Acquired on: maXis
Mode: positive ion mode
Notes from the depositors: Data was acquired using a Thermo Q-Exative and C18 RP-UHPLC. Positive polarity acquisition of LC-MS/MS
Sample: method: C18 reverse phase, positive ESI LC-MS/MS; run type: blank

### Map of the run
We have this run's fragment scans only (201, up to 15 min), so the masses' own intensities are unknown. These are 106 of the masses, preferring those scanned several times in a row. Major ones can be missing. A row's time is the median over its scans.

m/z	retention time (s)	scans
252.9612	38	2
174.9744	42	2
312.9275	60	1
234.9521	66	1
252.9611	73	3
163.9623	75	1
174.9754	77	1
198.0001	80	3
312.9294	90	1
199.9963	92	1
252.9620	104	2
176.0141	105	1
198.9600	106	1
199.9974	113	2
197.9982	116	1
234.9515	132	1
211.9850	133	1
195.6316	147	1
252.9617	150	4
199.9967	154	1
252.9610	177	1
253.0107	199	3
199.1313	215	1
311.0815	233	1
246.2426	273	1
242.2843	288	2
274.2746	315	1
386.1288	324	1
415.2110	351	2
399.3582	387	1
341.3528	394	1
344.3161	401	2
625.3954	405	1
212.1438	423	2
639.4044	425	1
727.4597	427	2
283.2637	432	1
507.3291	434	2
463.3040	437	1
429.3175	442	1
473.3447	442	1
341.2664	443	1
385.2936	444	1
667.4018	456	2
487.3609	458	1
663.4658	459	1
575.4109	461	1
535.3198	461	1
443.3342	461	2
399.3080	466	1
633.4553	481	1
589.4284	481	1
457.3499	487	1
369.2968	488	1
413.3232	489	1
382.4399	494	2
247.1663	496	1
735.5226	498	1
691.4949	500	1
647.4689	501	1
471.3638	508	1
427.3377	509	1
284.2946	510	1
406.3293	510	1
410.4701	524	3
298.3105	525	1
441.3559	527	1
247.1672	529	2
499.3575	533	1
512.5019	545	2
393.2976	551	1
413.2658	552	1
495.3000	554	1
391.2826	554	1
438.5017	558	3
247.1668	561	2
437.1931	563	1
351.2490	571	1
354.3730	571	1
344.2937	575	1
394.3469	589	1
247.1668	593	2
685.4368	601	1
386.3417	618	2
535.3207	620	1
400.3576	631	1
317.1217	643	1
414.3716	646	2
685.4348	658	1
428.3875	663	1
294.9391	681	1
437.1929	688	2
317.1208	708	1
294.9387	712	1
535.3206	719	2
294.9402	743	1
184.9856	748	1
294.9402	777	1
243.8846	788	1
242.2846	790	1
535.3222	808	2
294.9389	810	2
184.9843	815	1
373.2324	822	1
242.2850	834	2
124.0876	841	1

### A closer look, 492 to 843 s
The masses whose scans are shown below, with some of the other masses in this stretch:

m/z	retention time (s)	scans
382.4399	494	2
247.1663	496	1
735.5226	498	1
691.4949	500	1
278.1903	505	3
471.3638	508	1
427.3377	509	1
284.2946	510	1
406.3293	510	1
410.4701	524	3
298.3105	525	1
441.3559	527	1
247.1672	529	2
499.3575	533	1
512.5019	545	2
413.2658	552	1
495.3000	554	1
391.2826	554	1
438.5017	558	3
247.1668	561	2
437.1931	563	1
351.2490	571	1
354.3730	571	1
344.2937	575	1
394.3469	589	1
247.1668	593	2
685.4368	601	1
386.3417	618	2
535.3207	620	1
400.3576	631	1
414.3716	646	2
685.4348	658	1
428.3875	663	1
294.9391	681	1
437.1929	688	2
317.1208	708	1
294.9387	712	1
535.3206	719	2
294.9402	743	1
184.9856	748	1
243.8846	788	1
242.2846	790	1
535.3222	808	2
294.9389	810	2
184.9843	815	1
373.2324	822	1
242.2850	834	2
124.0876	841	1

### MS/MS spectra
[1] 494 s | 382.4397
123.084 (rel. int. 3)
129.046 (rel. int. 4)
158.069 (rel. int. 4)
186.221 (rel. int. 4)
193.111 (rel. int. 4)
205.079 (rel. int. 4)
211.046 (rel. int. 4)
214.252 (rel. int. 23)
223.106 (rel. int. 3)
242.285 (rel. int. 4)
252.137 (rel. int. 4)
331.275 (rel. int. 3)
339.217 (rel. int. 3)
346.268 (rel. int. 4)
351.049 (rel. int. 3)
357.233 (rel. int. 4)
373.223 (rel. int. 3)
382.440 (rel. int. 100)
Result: Tentative composition C26H56N+.

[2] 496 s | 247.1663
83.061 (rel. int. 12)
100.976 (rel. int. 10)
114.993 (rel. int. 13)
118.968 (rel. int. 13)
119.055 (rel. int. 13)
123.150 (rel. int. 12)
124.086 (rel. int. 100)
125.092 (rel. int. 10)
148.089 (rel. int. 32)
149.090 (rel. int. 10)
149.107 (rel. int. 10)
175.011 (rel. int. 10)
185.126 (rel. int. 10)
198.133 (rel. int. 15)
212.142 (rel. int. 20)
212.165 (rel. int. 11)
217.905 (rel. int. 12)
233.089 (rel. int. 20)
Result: Tentative composition C12H19N6+. This scan alone may not settle the call. Much of the strong signal is not assigned to this ion.

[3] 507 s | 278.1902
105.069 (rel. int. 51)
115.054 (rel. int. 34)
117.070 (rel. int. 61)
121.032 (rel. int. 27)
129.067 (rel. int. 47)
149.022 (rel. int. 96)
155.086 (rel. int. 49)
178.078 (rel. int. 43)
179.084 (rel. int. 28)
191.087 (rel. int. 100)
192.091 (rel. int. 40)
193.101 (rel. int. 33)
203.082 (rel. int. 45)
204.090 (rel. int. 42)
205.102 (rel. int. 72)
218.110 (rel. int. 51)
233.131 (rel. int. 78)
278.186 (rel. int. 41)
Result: The ion is C20H24N+.

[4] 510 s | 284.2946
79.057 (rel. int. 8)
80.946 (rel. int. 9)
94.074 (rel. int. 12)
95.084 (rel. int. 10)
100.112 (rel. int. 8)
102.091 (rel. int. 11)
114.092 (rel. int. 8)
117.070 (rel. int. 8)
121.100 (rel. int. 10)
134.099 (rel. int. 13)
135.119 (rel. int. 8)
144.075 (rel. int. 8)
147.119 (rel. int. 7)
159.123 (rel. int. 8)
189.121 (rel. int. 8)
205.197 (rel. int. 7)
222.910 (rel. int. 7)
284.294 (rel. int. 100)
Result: Tentative composition C18H38NO+.

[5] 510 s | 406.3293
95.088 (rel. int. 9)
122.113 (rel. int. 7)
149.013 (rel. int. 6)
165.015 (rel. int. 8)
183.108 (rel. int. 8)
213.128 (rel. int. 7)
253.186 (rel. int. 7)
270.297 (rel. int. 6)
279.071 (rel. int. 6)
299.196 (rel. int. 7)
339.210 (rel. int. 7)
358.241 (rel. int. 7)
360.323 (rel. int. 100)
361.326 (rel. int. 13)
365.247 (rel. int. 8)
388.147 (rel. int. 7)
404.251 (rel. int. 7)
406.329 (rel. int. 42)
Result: The ion is C25H44NO3+. This scan alone may not settle the call. Confidence 0.92.
Peak assignments: 406.329 = precursor | 360.323 = C24H42NO+ (CH2O2 lost) | 213.128 = C15H17O+

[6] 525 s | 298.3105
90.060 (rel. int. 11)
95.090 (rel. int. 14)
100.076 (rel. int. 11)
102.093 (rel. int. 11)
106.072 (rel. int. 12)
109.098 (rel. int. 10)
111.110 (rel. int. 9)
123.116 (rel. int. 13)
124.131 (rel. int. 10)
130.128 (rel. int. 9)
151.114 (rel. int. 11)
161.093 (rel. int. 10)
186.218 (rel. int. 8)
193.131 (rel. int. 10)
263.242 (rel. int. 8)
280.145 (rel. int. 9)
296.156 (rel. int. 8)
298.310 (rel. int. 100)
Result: Tentative composition C19H40NO+.

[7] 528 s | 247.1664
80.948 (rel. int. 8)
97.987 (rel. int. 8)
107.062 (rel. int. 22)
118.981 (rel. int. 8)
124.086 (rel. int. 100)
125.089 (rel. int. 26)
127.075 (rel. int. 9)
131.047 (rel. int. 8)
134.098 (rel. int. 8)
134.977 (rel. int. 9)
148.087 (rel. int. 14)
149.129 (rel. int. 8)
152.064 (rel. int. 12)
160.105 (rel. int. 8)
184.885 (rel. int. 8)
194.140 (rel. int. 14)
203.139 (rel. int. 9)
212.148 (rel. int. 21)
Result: Tentative composition C12H19N6+. Confidence 0.84.
Peak assignments: 194.140 = C9H16N5+ (C3H3N lost) | 148.087 = C8H10N3+ (C4H9N3 lost) | 124.086 = C6H10N3+

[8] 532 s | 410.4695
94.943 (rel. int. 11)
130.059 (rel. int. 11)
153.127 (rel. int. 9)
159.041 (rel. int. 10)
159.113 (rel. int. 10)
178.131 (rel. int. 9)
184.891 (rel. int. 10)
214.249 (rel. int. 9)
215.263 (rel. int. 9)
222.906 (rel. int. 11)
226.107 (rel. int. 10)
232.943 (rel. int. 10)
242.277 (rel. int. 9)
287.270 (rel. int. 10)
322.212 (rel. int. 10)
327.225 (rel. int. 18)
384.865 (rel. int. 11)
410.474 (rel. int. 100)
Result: Tentative composition C28H60N+. This scan alone may not settle the call.

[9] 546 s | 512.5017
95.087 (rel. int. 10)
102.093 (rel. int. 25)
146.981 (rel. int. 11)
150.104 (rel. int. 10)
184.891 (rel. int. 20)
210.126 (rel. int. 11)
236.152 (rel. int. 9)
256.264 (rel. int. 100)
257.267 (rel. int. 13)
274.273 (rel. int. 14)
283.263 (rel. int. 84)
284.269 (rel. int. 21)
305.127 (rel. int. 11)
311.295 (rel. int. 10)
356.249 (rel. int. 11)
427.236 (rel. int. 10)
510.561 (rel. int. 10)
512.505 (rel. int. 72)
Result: Tentative composition C32H66NO3+. Confidence 0.53.
Peak assignments: 512.505 = precursor | 311.295 = C20H39O2+ | 283.263 = C18H35O2+ | 274.273 = C16H36NO2+ | 256.264 = C16H34NO+ | 95.087 = C7H11+

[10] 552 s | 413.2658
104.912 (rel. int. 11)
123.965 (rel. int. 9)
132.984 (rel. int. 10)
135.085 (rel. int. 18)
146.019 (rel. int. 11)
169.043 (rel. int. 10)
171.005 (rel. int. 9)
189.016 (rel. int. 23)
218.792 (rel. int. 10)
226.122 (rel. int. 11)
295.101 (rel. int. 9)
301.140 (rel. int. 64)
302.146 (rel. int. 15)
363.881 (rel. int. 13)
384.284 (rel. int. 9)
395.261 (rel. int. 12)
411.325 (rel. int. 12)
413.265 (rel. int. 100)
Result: Tentative composition C24H38NaO4+.

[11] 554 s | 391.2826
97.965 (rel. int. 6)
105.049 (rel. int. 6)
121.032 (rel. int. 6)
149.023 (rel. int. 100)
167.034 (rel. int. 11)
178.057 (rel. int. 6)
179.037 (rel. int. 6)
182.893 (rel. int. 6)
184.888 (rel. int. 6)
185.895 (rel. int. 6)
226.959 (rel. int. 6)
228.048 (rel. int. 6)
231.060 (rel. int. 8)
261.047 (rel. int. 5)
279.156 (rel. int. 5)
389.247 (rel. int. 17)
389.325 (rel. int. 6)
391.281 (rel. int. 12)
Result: Likely formula C24H38O4 ([M+H]+, ion C24H39O4+). Confidence 0.84. Likely class: Benzene and substituted derivatives.
Peak assignments: 391.281 = precursor | 167.034 = C8H7O4+ | 149.023 = C8H5O3+
Ranked candidates for C24H38O4 [M+H]+: 2-hexadecoxycarbonylbenzoic acid, CCCCCCCCCCCCCCCCOC(=O)c1ccccc1C(=O)O, p=0.05 | Dioctyl Phthalate, CCCCCCCCOC(=O)c1ccccc1C(=O)OCCCCCCCC, p=0.05 | 2-O-octan-3-yl 1-O-octyl benzene-1,2-dicarboxylate, CCCCCCCCOC(=O)c1ccccc1C(=O)OC(CC)CCCCC, p=0.04 | none of these, p=0.86

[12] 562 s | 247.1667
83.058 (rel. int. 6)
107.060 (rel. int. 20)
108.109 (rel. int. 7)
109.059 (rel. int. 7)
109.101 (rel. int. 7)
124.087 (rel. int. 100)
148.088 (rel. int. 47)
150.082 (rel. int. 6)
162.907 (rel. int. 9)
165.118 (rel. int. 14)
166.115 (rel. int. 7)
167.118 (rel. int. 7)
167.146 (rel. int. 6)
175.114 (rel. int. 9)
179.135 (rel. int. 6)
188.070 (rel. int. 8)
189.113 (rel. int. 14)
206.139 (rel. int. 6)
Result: Tentative composition C12H19N6+. This scan alone may not settle the call. Confidence 0.84.
Peak assignments: 206.139 = C10H16N5+ (C2H3N lost) | 189.113 = C10H13N4+ (C2H6N2 lost) | 148.088 = C8H10N3+ (C4H9N3 lost) | 124.087 = C6H10N3+ | 109.101 = C8H13+ | 107.060 = C6H7N2+

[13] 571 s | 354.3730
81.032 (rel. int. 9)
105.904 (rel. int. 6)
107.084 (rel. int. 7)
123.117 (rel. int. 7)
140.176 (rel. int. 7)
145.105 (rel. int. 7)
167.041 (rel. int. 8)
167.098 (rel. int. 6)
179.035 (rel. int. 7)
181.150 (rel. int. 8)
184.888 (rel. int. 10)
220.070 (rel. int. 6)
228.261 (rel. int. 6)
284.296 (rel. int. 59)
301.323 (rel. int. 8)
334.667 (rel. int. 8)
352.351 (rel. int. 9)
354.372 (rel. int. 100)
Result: Tentative composition C23H48NO+.

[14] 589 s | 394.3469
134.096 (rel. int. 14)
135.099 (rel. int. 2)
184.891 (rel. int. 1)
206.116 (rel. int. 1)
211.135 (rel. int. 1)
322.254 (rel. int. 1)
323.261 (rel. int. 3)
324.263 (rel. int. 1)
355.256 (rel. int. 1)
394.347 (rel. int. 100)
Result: Likely DODPA, CC(C)(C)CC(C)(C)c1ccc(Nc2ccc(C(C)(C)CC(C)(C)C)cc2)cc1 (C28H43N, [M+H]+). Confidence 0.70. Likely class: Benzene and substituted derivatives.
Peak assignments: 394.347 = precursor | 322.254 = C23H32N+ (C5H12 lost) | 134.096 = C9H12N+
Ranked candidates for C28H43N [M+H]+: DODPA, CC(C)(C)CC(C)(C)c1ccc(Nc2ccc(C(C)(C)CC(C)(C)C)cc2)cc1, p=0.70 | CCCCCC(C)(C)c1ccc(Nc2ccc(C(C)(C)CCCCC)cc2)cc1, p=0.12 | CCC(C)(C)C(C)(C)c1ccc(Nc2ccc(C(C)(C)C(C)(C)CC)cc2)cc1, p=0.04 | none of these, p=0.14

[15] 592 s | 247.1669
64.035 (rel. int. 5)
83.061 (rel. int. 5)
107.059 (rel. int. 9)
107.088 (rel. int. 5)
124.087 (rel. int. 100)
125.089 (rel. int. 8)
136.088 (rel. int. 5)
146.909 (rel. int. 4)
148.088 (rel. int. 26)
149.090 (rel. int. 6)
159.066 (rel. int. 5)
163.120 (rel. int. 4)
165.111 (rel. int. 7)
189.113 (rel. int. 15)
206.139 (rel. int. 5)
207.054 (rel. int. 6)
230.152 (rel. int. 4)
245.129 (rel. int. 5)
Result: The ion is C12H19N6+. This scan alone may not settle the call. Confidence 0.97.
Peak assignments: 206.139 = C10H16N5+ (C2H3N lost) | 189.113 = C10H13N4+ (C2H6N2 lost) | 159.066 = C8H7N4+ (C4H12N2 lost) | 136.088 = C7H10N3+ | 124.087 = C6H10N3+ | 107.059 = C6H7N2+ | 83.061 = C4H7N2+

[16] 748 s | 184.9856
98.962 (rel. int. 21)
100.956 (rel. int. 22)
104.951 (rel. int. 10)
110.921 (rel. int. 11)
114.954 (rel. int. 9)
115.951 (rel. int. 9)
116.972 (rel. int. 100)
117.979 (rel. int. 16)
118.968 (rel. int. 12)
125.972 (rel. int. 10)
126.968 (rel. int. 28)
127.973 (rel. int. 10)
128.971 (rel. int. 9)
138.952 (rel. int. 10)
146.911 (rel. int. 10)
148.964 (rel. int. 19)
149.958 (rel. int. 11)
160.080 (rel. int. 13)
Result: Likely inorganic or metal-containing ion. This scan alone may not settle the call. Confidence 0.78.

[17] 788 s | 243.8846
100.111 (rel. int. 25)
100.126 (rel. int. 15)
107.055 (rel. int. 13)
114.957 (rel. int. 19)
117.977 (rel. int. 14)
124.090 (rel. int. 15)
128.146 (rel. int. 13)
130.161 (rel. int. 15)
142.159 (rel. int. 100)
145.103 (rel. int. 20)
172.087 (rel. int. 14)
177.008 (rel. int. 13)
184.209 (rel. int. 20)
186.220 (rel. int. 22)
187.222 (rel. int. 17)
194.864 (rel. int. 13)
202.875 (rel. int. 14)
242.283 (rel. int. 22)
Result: Not annotated.

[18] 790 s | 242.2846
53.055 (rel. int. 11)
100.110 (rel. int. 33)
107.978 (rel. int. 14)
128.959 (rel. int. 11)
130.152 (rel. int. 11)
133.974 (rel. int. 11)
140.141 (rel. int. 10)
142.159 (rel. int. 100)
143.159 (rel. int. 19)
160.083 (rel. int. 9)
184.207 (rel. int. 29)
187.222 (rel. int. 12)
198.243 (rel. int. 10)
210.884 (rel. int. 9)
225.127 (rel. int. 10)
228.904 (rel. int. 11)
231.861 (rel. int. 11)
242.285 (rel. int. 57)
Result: The ion is C16H36N+.

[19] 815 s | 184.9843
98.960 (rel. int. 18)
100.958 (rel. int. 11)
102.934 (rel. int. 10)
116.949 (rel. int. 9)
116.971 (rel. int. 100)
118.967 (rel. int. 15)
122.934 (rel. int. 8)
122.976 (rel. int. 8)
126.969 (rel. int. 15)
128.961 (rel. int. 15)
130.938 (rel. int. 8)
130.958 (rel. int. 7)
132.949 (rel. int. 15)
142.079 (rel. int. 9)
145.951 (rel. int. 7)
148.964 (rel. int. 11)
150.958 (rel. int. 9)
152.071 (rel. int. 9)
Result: Likely inorganic or metal-containing ion. This scan alone may not settle the call. Confidence 0.72.

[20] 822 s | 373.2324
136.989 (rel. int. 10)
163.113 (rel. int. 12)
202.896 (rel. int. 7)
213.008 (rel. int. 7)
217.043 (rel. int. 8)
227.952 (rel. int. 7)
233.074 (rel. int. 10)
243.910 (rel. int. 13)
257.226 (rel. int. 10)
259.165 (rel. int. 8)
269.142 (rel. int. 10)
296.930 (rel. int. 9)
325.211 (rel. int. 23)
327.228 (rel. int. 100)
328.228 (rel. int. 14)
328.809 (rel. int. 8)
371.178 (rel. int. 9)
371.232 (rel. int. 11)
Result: Losses from the precursor: CH2O2 to 327.228. Formula candidates: C18H33N2O6+, score 0.19.

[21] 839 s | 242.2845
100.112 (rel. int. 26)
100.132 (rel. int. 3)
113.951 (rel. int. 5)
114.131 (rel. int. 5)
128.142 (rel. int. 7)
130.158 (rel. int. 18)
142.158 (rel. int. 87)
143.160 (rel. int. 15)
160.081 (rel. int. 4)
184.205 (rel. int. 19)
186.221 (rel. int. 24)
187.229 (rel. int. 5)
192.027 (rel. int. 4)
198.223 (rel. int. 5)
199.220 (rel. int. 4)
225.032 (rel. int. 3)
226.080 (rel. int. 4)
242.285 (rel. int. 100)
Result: Likely Tetrabutylammonium, CCCC[N+](CCCC)(CCCC)CCCC (C16H36N, [M]+). Confidence 0.80.
Peak assignments: 242.285 = precursor | 186.221 = C12H28N+ (C4H8 lost) | 184.205 = C12H26N+ (C4H10 lost) | 142.158 = C9H20N+ | 130.158 = C8H20N+ | 128.142 = C8H18N+ | 100.112 = C6H14N+
Ranked candidates for C16H36N [M]+: Tetrabutylammonium, CCCC[N+](CCCC)(CCCC)CCCC, p=0.80 | none of these, p=0.20

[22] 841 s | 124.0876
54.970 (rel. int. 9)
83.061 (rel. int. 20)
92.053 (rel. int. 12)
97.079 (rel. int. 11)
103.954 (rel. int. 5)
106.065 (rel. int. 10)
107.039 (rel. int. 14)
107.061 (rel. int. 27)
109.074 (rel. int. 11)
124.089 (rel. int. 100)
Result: Losses from the precursor: NH3 to 107.061. Low-mass fragments fit 83.061 C4H7N2+.

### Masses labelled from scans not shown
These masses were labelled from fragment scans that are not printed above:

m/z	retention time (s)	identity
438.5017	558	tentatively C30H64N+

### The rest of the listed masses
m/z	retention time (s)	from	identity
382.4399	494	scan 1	tentatively C26H56N+
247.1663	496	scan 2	tentatively C12H19N6+ (the spectrum may be mixed)
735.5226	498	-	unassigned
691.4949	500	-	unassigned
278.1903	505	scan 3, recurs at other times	probably C20H24N+ (perhaps background, or a peak's tail)
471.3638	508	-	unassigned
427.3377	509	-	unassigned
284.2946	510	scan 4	tentatively C18H38NO+
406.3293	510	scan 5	probably C25H44NO3+
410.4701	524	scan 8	tentatively C28H60N+
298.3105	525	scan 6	tentatively C19H40NO+
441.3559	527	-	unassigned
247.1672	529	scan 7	tentatively C12H19N6+
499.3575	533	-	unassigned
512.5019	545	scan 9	tentatively C32H66NO3+
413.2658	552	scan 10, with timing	probably [M+Na]+ of the molecule that gives 391.2826 (C24H38O4)
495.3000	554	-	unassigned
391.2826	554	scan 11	probably C24H38O4 [M+H]+
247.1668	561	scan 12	tentatively C12H19N6+
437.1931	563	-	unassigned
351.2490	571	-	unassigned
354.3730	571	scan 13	tentatively C23H48NO+
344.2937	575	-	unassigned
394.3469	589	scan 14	likely DODPA, C28H43N [M+H]+, usually a lab contaminant
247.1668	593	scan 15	probably C12H19N6+
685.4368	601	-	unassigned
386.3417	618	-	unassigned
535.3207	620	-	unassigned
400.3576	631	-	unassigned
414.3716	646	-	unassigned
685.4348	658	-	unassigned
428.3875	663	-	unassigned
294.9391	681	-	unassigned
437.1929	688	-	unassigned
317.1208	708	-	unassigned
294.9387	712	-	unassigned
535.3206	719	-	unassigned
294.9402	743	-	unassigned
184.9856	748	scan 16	probably an inorganic or metal-containing ion
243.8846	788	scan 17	unassigned
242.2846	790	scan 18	probably C16H36N+
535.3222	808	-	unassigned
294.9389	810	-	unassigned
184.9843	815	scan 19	probably an inorganic or metal-containing ion
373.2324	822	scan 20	unassigned
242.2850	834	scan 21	likely Tetrabutylammonium, C16H36N [M]+, usually a lab contaminant
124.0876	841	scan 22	unassigned

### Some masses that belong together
- At 554 s, 2 masses probably come from one molecule, C24H38O4: 391.2826 [M+H]+ and 413.2658 [M+Na]+.